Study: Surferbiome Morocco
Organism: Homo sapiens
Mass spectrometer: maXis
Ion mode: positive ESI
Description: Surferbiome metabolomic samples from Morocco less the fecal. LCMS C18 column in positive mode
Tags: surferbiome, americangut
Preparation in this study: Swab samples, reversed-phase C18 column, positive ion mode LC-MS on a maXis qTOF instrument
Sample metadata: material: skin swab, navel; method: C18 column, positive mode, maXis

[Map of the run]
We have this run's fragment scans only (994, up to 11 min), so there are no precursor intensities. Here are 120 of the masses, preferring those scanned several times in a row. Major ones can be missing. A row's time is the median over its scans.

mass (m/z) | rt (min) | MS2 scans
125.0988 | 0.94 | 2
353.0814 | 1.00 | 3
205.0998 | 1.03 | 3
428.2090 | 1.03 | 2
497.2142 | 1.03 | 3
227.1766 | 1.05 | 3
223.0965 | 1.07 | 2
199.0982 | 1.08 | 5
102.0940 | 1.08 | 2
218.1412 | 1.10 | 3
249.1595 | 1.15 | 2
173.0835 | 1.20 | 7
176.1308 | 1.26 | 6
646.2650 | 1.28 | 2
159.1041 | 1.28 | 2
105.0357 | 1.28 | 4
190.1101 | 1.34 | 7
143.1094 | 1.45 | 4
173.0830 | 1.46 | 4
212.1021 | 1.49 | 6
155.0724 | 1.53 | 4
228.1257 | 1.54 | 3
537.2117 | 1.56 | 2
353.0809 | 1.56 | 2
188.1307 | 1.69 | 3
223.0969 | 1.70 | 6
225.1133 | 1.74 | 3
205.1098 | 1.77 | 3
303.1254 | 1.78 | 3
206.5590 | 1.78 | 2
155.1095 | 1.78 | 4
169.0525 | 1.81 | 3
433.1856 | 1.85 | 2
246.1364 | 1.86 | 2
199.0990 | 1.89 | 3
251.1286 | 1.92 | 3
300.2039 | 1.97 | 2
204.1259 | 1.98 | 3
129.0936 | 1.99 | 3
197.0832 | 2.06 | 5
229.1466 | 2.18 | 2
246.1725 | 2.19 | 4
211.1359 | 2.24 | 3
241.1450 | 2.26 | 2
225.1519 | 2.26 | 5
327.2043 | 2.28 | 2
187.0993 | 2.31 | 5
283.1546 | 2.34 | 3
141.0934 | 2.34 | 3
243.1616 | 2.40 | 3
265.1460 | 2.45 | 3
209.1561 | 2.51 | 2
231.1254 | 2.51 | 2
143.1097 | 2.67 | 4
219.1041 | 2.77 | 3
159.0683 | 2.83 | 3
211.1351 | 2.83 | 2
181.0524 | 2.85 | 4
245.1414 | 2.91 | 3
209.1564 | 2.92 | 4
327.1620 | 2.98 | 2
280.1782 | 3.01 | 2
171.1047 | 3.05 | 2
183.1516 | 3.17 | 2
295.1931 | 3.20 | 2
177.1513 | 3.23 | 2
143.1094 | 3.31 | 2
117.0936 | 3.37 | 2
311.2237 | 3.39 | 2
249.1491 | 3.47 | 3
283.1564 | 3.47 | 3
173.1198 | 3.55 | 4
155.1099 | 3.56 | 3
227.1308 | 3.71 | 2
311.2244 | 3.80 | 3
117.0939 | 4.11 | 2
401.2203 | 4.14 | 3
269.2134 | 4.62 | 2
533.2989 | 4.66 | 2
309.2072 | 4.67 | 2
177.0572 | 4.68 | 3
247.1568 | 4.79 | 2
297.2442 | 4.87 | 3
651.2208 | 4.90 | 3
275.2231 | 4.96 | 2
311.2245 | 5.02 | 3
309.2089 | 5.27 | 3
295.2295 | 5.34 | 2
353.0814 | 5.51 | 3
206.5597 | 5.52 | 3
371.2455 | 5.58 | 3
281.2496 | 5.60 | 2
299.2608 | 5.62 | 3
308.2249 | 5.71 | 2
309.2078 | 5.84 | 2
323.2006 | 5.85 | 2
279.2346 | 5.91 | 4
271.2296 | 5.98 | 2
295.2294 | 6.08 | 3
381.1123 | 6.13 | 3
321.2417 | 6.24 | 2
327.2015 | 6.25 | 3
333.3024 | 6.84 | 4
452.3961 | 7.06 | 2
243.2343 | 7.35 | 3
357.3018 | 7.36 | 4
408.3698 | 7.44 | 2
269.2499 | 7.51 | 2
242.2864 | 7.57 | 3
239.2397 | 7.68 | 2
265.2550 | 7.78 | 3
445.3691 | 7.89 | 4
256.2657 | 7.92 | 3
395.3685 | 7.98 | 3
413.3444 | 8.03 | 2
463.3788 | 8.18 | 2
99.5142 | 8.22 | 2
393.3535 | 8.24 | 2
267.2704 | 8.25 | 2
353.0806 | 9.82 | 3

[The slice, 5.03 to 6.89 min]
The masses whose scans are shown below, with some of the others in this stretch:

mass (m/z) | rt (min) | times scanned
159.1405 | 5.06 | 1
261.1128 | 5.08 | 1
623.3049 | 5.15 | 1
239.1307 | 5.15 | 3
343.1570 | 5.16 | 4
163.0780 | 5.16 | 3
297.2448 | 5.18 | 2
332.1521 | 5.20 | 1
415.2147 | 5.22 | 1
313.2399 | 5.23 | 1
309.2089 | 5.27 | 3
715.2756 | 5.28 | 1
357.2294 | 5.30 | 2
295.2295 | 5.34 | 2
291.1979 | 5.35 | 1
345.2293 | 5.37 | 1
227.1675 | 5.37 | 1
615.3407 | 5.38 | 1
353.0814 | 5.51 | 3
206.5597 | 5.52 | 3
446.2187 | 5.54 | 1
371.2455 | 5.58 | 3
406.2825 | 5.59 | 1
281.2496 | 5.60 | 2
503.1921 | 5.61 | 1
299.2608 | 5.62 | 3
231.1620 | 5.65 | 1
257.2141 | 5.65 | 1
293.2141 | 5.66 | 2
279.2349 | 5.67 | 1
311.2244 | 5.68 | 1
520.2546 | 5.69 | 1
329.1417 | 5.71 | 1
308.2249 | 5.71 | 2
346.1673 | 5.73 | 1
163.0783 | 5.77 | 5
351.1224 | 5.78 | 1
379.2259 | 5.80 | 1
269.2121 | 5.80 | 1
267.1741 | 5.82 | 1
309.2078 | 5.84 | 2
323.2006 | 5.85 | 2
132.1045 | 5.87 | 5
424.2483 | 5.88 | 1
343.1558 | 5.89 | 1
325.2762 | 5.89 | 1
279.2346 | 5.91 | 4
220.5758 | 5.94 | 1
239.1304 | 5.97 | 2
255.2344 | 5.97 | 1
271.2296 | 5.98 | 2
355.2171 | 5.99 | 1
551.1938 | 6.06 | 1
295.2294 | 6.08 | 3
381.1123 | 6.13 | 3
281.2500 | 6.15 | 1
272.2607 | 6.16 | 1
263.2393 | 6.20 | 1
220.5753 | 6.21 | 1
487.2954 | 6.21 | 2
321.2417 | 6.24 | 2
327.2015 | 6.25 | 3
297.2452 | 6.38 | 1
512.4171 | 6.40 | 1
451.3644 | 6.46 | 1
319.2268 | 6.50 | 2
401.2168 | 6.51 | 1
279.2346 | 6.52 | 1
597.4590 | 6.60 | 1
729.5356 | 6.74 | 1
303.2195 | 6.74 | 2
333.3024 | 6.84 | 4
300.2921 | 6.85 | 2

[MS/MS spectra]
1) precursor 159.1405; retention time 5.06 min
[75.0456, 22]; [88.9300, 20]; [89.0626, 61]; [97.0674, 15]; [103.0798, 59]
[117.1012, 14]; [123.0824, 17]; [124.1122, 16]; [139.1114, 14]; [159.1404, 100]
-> Ion formula probably C9H19O2+. A better scan would help confirm this. Some main peaks are unassigned, so the spectrum may be mixed.

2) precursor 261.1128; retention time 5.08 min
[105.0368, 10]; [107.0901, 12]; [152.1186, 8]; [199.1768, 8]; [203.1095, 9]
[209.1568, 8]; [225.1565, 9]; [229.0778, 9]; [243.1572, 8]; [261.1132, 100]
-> Ion formula probably C13H18NaO4+. Another ion of the same compound would help confirm this.

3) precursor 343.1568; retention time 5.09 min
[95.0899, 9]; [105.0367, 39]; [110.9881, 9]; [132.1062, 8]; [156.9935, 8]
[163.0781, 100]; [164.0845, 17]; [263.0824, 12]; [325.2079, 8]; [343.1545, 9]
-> [M+H]+ of C20H22O5; best candidate, uncertain: Di(propylene glycol) dibenzoate, CC(COCC(C)OC(=O)c1ccccc1)OC(=O)c1ccccc1. Class: Benzene and substituted derivatives.
Ranked candidates for C20H22O5 [M+H]+: Di(propylene glycol) dibenzoate, CC(COCC(C)OC(=O)c1ccccc1)OC(=O)c1ccccc1 54%; 2-(2-benzoyloxypropoxy)propyl benzoate, CC(COC(=O)c1ccccc1)OCC(C)OC(=O)c1ccccc1 8%; 3-(3-benzoyloxypropoxy)propyl benzoate, O=C(OCCCOCCCOC(=O)c1ccccc1)c1ccccc1 7%; something else 31%
Annotated peaks: 163.0781 C10H11O2+; 343.1545 C20H23O5+ precursor

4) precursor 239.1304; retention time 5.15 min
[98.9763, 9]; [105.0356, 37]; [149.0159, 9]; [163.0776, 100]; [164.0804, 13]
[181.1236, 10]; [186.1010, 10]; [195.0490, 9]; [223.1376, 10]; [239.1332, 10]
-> Ion formula probably C13H19O4+.
Ranked candidates for C13H18O4 [M+H]+: 1-(2-hydroxypropoxy)propan-2-yl benzoate, CC(O)COCC(C)OC(=O)c1ccccc1 37%; something else 63%
Annotated peaks: 105.0356 C7H5O+; 163.0776 C10H11O2+ loss of C3H8O2; 181.1236 C11H17O2+ loss of C2H2O2

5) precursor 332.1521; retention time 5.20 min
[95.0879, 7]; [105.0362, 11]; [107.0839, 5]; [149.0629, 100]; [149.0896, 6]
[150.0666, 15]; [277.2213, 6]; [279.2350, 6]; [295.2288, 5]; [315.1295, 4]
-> Ion formula probably C18H22NO5+. A better scan would help confirm this. Some main peaks are unassigned, so the spectrum may be mixed.

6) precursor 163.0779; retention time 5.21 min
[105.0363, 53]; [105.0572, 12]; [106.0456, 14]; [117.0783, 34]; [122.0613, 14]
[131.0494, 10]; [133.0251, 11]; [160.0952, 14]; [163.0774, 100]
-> Ion formula probably C10H11O2+. A better scan would help confirm this. Some main peaks are unassigned, so the spectrum may be mixed.

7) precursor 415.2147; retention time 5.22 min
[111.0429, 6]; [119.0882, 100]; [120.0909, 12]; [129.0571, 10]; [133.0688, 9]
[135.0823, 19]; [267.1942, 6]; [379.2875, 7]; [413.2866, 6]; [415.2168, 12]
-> Ion formula probably C22H32NaO6+.
Annotated peaks: 111.0429 C4H8NaO2+; 119.0882 C9H11+; 129.0571 C6H9O3+; 135.0823 C9H11O+; 267.1942 C14H28NaO3+; 415.2168 C22H32NaO6+ precursor

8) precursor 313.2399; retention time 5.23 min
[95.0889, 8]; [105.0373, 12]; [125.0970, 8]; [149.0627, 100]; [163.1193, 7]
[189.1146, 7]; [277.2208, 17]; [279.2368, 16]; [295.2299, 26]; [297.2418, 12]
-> Ion formula probably C18H33O4+.
Annotated peaks: 125.0970 C8H13O+; 149.0627 C9H9O2+; 189.1146 C9H17O4+; 277.2208 C18H29O2+ loss of 2 H2O; 295.2299 C18H31O3+ loss of H2O

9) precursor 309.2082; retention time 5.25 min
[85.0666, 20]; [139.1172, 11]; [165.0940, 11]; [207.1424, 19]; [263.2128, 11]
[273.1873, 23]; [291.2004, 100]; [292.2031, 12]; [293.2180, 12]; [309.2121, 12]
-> Ion formula probably C18H29O4+.
Annotated peaks: 85.0666 C5H9O+; 165.0940 C10H13O2+; 273.1873 C18H25O2+ loss of 2 H2O; 291.2004 C18H27O3+ loss of H2O; 309.2121 C18H29O4+ precursor

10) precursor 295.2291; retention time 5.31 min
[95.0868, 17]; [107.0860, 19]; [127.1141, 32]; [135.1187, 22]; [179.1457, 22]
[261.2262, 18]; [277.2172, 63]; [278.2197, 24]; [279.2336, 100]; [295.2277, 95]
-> Ion formula C18H31O3+; adduct and structure open.
Annotated peaks: 95.0868 C7H11+; 107.0860 C8H11+; 127.1141 C8H15O+; 135.1187 C10H15+; 179.1457 C12H19O+; 277.2172 C18H29O2+ loss of H2O; 295.2277 C18H31O3+ precursor

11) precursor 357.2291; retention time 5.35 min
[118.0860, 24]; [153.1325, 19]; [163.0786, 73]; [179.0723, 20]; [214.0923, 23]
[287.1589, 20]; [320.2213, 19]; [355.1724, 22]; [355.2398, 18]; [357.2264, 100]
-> By mass alone: 118.0860 C5H12NO2+.

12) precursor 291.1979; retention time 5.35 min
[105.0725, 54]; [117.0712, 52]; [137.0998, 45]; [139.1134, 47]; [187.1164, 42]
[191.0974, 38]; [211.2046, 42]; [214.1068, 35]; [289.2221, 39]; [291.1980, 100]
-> Ion formula probably C18H27O3+.

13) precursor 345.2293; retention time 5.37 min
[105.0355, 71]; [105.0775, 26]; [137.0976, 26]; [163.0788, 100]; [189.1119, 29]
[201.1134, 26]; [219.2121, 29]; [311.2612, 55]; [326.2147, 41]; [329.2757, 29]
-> Ion formula probably C18H33O6+. This spectrum alone may not be enough to confirm it. Some main peaks are unassigned, so the spectrum may be mixed.

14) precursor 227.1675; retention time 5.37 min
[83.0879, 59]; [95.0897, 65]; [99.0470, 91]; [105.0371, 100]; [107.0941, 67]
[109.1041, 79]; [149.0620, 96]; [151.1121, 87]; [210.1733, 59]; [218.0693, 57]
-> Ion formula probably C13H23O3+. A better scan would help confirm this. Some main peaks are unassigned, so the spectrum may be mixed.

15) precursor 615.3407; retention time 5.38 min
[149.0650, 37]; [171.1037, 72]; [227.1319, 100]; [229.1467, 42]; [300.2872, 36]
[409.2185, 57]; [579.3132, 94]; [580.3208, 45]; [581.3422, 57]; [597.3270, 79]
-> Neutral losses: H2O to 597.3270.

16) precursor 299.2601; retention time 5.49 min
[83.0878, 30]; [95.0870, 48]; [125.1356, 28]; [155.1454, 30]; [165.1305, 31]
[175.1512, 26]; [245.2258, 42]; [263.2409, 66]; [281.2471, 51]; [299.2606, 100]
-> Ion formula C18H35O3+; adduct and structure open.

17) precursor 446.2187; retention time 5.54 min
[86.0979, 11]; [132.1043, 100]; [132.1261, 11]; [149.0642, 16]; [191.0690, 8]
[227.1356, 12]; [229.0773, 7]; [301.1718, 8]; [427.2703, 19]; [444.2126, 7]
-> By mass alone: 132.1043 C6H14NO2+, 86.0979 C5H12N+.

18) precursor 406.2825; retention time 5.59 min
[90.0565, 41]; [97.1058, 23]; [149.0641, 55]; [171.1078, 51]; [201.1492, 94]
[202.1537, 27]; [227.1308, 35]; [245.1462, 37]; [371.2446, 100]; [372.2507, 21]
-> Neutral losses: H2O + NH3 to 371.2446. By mass alone: 90.0565 C3H8NO2+.

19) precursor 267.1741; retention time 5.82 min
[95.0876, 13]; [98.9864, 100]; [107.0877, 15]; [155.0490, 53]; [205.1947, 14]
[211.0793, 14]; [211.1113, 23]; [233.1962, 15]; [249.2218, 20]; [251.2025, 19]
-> Ion C12H28O4P+, likely [M+H]+ of C12H27O4P; structure open. Class: Organic phosphoric acids and derivatives.
Ranked candidates for C12H27O4P [M+H]+: Tributyl phosphate, CCCCOP(=O)(OCCCC)OCCCC 32%; Triisobutyl phosphate, CC(C)COP(=O)(OCC(C)C)OCC(C)C 8%; something else 60%
Annotated peaks: 95.0876 C7H11+; 98.9864 H4O4P+; 107.0877 C8H11+; 155.0490 C4H12O4P+; 211.1113 C8H20O4P+ loss of C4H8

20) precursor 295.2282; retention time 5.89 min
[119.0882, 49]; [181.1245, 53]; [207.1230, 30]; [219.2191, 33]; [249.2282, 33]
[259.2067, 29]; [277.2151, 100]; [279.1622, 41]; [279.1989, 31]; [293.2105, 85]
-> Neutral losses: 2 H2O to 259.2067.

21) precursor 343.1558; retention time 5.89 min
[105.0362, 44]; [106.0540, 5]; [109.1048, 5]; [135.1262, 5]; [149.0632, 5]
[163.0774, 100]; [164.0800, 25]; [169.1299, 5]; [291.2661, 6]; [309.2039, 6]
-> Likely Di(propylene glycol) dibenzoate, CC(COCC(C)OC(=O)c1ccccc1)OC(=O)c1ccccc1 or a close isomer (C20H22O5, [M+H]+). Class: Benzene and substituted derivatives.
Ranked candidates for C20H22O5 [M+H]+: Di(propylene glycol) dibenzoate, CC(COCC(C)OC(=O)c1ccccc1)OC(=O)c1ccccc1 43%; 2-(2-benzoyloxypropoxy)propyl benzoate, CC(COC(=O)c1ccccc1)OCC(C)OC(=O)c1ccccc1 10%; 3-(3-benzoyloxypropoxy)propyl benzoate, O=C(OCCCOCCCOC(=O)c1ccccc1)c1ccccc1 6%; something else 41%
Annotated peaks: 163.0774 C10H11O2+

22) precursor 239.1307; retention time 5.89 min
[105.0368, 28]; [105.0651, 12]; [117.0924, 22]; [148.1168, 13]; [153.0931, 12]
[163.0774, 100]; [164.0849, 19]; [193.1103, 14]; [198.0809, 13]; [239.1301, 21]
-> Ion formula probably C13H19O4+.
Ranked candidates for C13H18O4 [M+H]+: 1-(2-hydroxypropoxy)propan-2-yl benzoate, CC(O)COCC(C)OC(=O)c1ccccc1 38%; something else 62%
Annotated peaks: 117.0924 C6H13O2+; 153.0931 C9H13O2+ loss of C4H6O2; 163.0774 C10H11O2+ loss of C3H8O2; 239.1301 C13H19O4+ precursor

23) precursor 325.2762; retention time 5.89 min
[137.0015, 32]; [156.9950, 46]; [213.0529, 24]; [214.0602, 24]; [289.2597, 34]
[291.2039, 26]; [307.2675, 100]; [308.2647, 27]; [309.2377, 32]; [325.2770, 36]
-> Ion formula probably C20H37O3+. Some main peaks are unassigned, so the spectrum may be mixed.

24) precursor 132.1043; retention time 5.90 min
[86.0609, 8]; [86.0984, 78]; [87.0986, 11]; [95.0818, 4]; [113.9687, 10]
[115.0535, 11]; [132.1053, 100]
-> Neutral losses: CH2O2 to 86.0984. By mass alone: 86.0984 C5H12N+, 86.0609 C4H8NO+.

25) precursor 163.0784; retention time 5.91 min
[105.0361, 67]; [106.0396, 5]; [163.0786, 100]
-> Ranked ion formulas (unconfirmed): C7H15O2S+ 0.16.

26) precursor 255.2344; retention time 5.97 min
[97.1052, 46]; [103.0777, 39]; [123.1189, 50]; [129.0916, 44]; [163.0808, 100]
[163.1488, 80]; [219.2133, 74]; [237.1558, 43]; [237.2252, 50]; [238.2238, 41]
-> Ion formula probably C16H31O2+. Some main peaks are unassigned, so the spectrum may be mixed.

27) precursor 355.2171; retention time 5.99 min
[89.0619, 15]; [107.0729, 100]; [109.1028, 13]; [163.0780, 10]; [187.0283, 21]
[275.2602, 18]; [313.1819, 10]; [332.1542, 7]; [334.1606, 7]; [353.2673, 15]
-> Likely 2-(2-dodecoxyethoxy)ethyl hydrogen sulfate, CCCCCCCCCCCCOCCOCCOS(=O)(=O)O or a close isomer (C16H34O6S, [M+H]+). Class: Organic sulfuric acids and derivatives. A better scan would help confirm this.
Annotated peaks: 89.0619 C4H9O2+; 107.0729 C4H11O3+; 109.1028 C8H13+; 163.0780 C10H11O2+; 187.0283 C4H11O6S+; 275.2602 C16H35O3+ loss of SO3

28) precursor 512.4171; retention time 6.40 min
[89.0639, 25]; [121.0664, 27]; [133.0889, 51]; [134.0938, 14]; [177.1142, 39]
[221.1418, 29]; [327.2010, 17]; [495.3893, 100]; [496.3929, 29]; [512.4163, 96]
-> Ion formula C26H58NO8+; adduct and structure open. Class: Organooxygen compounds.
Annotated peaks: 121.0664 C8H9O+; 177.1142 C8H17O4+; 221.1418 C10H21O5+; 327.2010 C14H31O8+; 495.3893 C26H55O8+ loss of NH3; 512.4163 C26H58NO8+ precursor

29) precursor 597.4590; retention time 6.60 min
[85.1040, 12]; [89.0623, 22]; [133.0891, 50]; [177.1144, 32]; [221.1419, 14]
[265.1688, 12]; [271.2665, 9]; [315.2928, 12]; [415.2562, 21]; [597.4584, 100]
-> Ion formula probably C31H65O10+. This spectrum alone may not be enough to confirm it.

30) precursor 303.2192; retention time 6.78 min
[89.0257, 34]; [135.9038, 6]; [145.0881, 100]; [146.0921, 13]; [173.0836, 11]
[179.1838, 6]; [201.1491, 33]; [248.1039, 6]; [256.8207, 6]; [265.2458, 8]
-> Ion formula probably C16H31O5+.
Annotated peaks: 89.0257 C3H5O3+; 145.0881 C7H13O3+; 173.0836 C8H13O4+; 201.1491 C11H21O3+

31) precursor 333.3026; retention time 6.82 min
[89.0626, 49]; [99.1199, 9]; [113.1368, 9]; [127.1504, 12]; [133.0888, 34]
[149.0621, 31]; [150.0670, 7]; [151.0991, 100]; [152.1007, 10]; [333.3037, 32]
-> Ion formula probably C19H41O4+. A better scan would help confirm this.

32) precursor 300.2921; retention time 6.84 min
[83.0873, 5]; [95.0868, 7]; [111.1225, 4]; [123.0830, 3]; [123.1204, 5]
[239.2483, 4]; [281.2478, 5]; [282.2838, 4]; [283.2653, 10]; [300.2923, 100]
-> Ion formula C18H38NO2+; adduct and structure open.

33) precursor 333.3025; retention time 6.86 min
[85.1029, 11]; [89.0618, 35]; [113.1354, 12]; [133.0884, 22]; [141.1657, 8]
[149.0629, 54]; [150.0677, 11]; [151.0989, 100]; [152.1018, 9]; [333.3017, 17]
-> Tentatively 2-[2-(2-tridecoxyethoxy)ethoxy]ethanol, CCCCCCCCCCCCCOCCOCCOCCO or a related isomer (C19H40O4, [M+H]+). Class: Organooxygen compounds.
Ranked candidates for C19H40O4 [M+H]+: 2-[2-(2-tridecoxyethoxy)ethoxy]ethanol, CCCCCCCCCCCCCOCCOCCOCCO 41%; something else 59%
Annotated peaks: 85.1029 C6H13+; 141.1657 C10H21+; 151.0989 C6H15O4+; 333.3017 C19H41O4+ precursor

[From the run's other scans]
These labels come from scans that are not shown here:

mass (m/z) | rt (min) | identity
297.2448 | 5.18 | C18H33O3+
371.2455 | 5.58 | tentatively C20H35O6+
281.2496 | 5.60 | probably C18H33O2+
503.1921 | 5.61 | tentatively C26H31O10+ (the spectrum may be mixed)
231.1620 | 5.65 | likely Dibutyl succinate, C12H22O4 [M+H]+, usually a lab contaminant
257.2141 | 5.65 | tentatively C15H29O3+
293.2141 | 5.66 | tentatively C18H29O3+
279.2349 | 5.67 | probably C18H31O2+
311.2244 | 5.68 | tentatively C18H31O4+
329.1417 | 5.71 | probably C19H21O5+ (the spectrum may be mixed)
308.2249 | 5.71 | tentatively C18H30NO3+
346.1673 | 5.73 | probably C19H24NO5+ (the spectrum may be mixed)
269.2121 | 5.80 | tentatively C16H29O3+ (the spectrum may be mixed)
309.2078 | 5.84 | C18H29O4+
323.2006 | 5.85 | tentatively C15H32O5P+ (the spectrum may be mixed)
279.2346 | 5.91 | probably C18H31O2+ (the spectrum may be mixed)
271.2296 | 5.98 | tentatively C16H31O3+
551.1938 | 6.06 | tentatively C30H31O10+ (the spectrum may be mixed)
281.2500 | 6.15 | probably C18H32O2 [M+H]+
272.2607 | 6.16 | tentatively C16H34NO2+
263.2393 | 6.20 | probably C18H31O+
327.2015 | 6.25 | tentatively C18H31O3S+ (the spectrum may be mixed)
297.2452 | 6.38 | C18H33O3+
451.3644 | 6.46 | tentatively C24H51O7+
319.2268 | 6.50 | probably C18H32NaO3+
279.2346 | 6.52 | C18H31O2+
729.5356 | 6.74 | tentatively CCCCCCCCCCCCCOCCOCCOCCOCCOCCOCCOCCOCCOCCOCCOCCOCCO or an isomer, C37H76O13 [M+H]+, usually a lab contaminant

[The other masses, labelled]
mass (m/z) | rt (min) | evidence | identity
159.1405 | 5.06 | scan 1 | tentatively C9H19O2+ (the spectrum may be mixed)
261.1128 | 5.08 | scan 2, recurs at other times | tentatively C13H18NaO4+ (perhaps background, or a peak's tail)
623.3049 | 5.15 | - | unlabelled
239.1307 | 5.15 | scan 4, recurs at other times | tentatively C13H19O4+ (perhaps background, or a peak's tail)
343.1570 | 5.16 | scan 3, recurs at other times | tentatively Di(propylene glycol) dibenzoate, C20H22O5 [M+H]+, usually a lab contaminant (perhaps background, or a peak's tail)
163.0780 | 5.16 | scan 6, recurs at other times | tentatively C10H11O2+ (the spectrum may be mixed) (perhaps background, or a peak's tail)
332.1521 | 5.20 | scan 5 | tentatively C18H22NO5+ (the spectrum may be mixed)
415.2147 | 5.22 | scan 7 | tentatively C22H32NaO6+
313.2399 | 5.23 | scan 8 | tentatively C18H33O4+
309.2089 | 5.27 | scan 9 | tentatively C18H29O4+
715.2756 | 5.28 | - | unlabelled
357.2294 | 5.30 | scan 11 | unlabelled
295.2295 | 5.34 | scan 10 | C18H31O3+
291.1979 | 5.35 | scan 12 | tentatively C18H27O3+
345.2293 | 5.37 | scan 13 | tentatively C18H33O6+ (the spectrum may be mixed)
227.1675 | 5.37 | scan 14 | tentatively C13H23O3+ (the spectrum may be mixed)
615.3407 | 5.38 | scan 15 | unlabelled
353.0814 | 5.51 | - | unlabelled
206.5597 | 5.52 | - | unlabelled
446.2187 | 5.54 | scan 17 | unlabelled
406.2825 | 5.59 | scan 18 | unlabelled
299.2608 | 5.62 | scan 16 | probably C18H35O3+
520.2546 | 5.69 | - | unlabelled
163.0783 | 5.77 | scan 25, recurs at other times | unlabelled (perhaps background, or a peak's tail)
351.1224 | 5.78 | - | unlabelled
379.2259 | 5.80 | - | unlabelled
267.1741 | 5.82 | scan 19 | probably C12H27O4P [M+H]+
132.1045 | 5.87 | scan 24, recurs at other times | unlabelled (perhaps background, or a peak's tail)
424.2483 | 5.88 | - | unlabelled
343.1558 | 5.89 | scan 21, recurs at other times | likely Di(propylene glycol) dibenzoate or an isomer, C20H22O5 [M+H]+, usually a lab contaminant (perhaps background, or a peak's tail)
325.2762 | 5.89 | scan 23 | tentatively C20H37O3+ (the spectrum may be mixed)
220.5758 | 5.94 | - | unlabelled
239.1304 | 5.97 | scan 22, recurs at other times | tentatively C13H19O4+ (perhaps background, or a peak's tail)
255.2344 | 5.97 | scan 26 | tentatively C16H31O2+ (the spectrum may be mixed)
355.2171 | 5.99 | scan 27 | likely 2-(2-dodecoxyethoxy)ethyl hydrogen sulfate or an isomer, C16H34O6S [M+H]+, usually a lab contaminant
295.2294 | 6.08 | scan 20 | unlabelled
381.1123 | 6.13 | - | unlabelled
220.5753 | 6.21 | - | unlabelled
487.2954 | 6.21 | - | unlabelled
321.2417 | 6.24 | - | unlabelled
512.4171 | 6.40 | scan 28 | C26H58NO8+
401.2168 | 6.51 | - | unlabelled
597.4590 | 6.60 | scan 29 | tentatively C31H65O10+
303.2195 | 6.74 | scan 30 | tentatively C16H31O5+
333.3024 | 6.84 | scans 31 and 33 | tentatively 2-[2-(2-tridecoxyethoxy)ethoxy]ethanol or an isomer, C19H40O4 [M+H]+, usually a lab contaminant
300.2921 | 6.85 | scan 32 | probably C18H38NO2+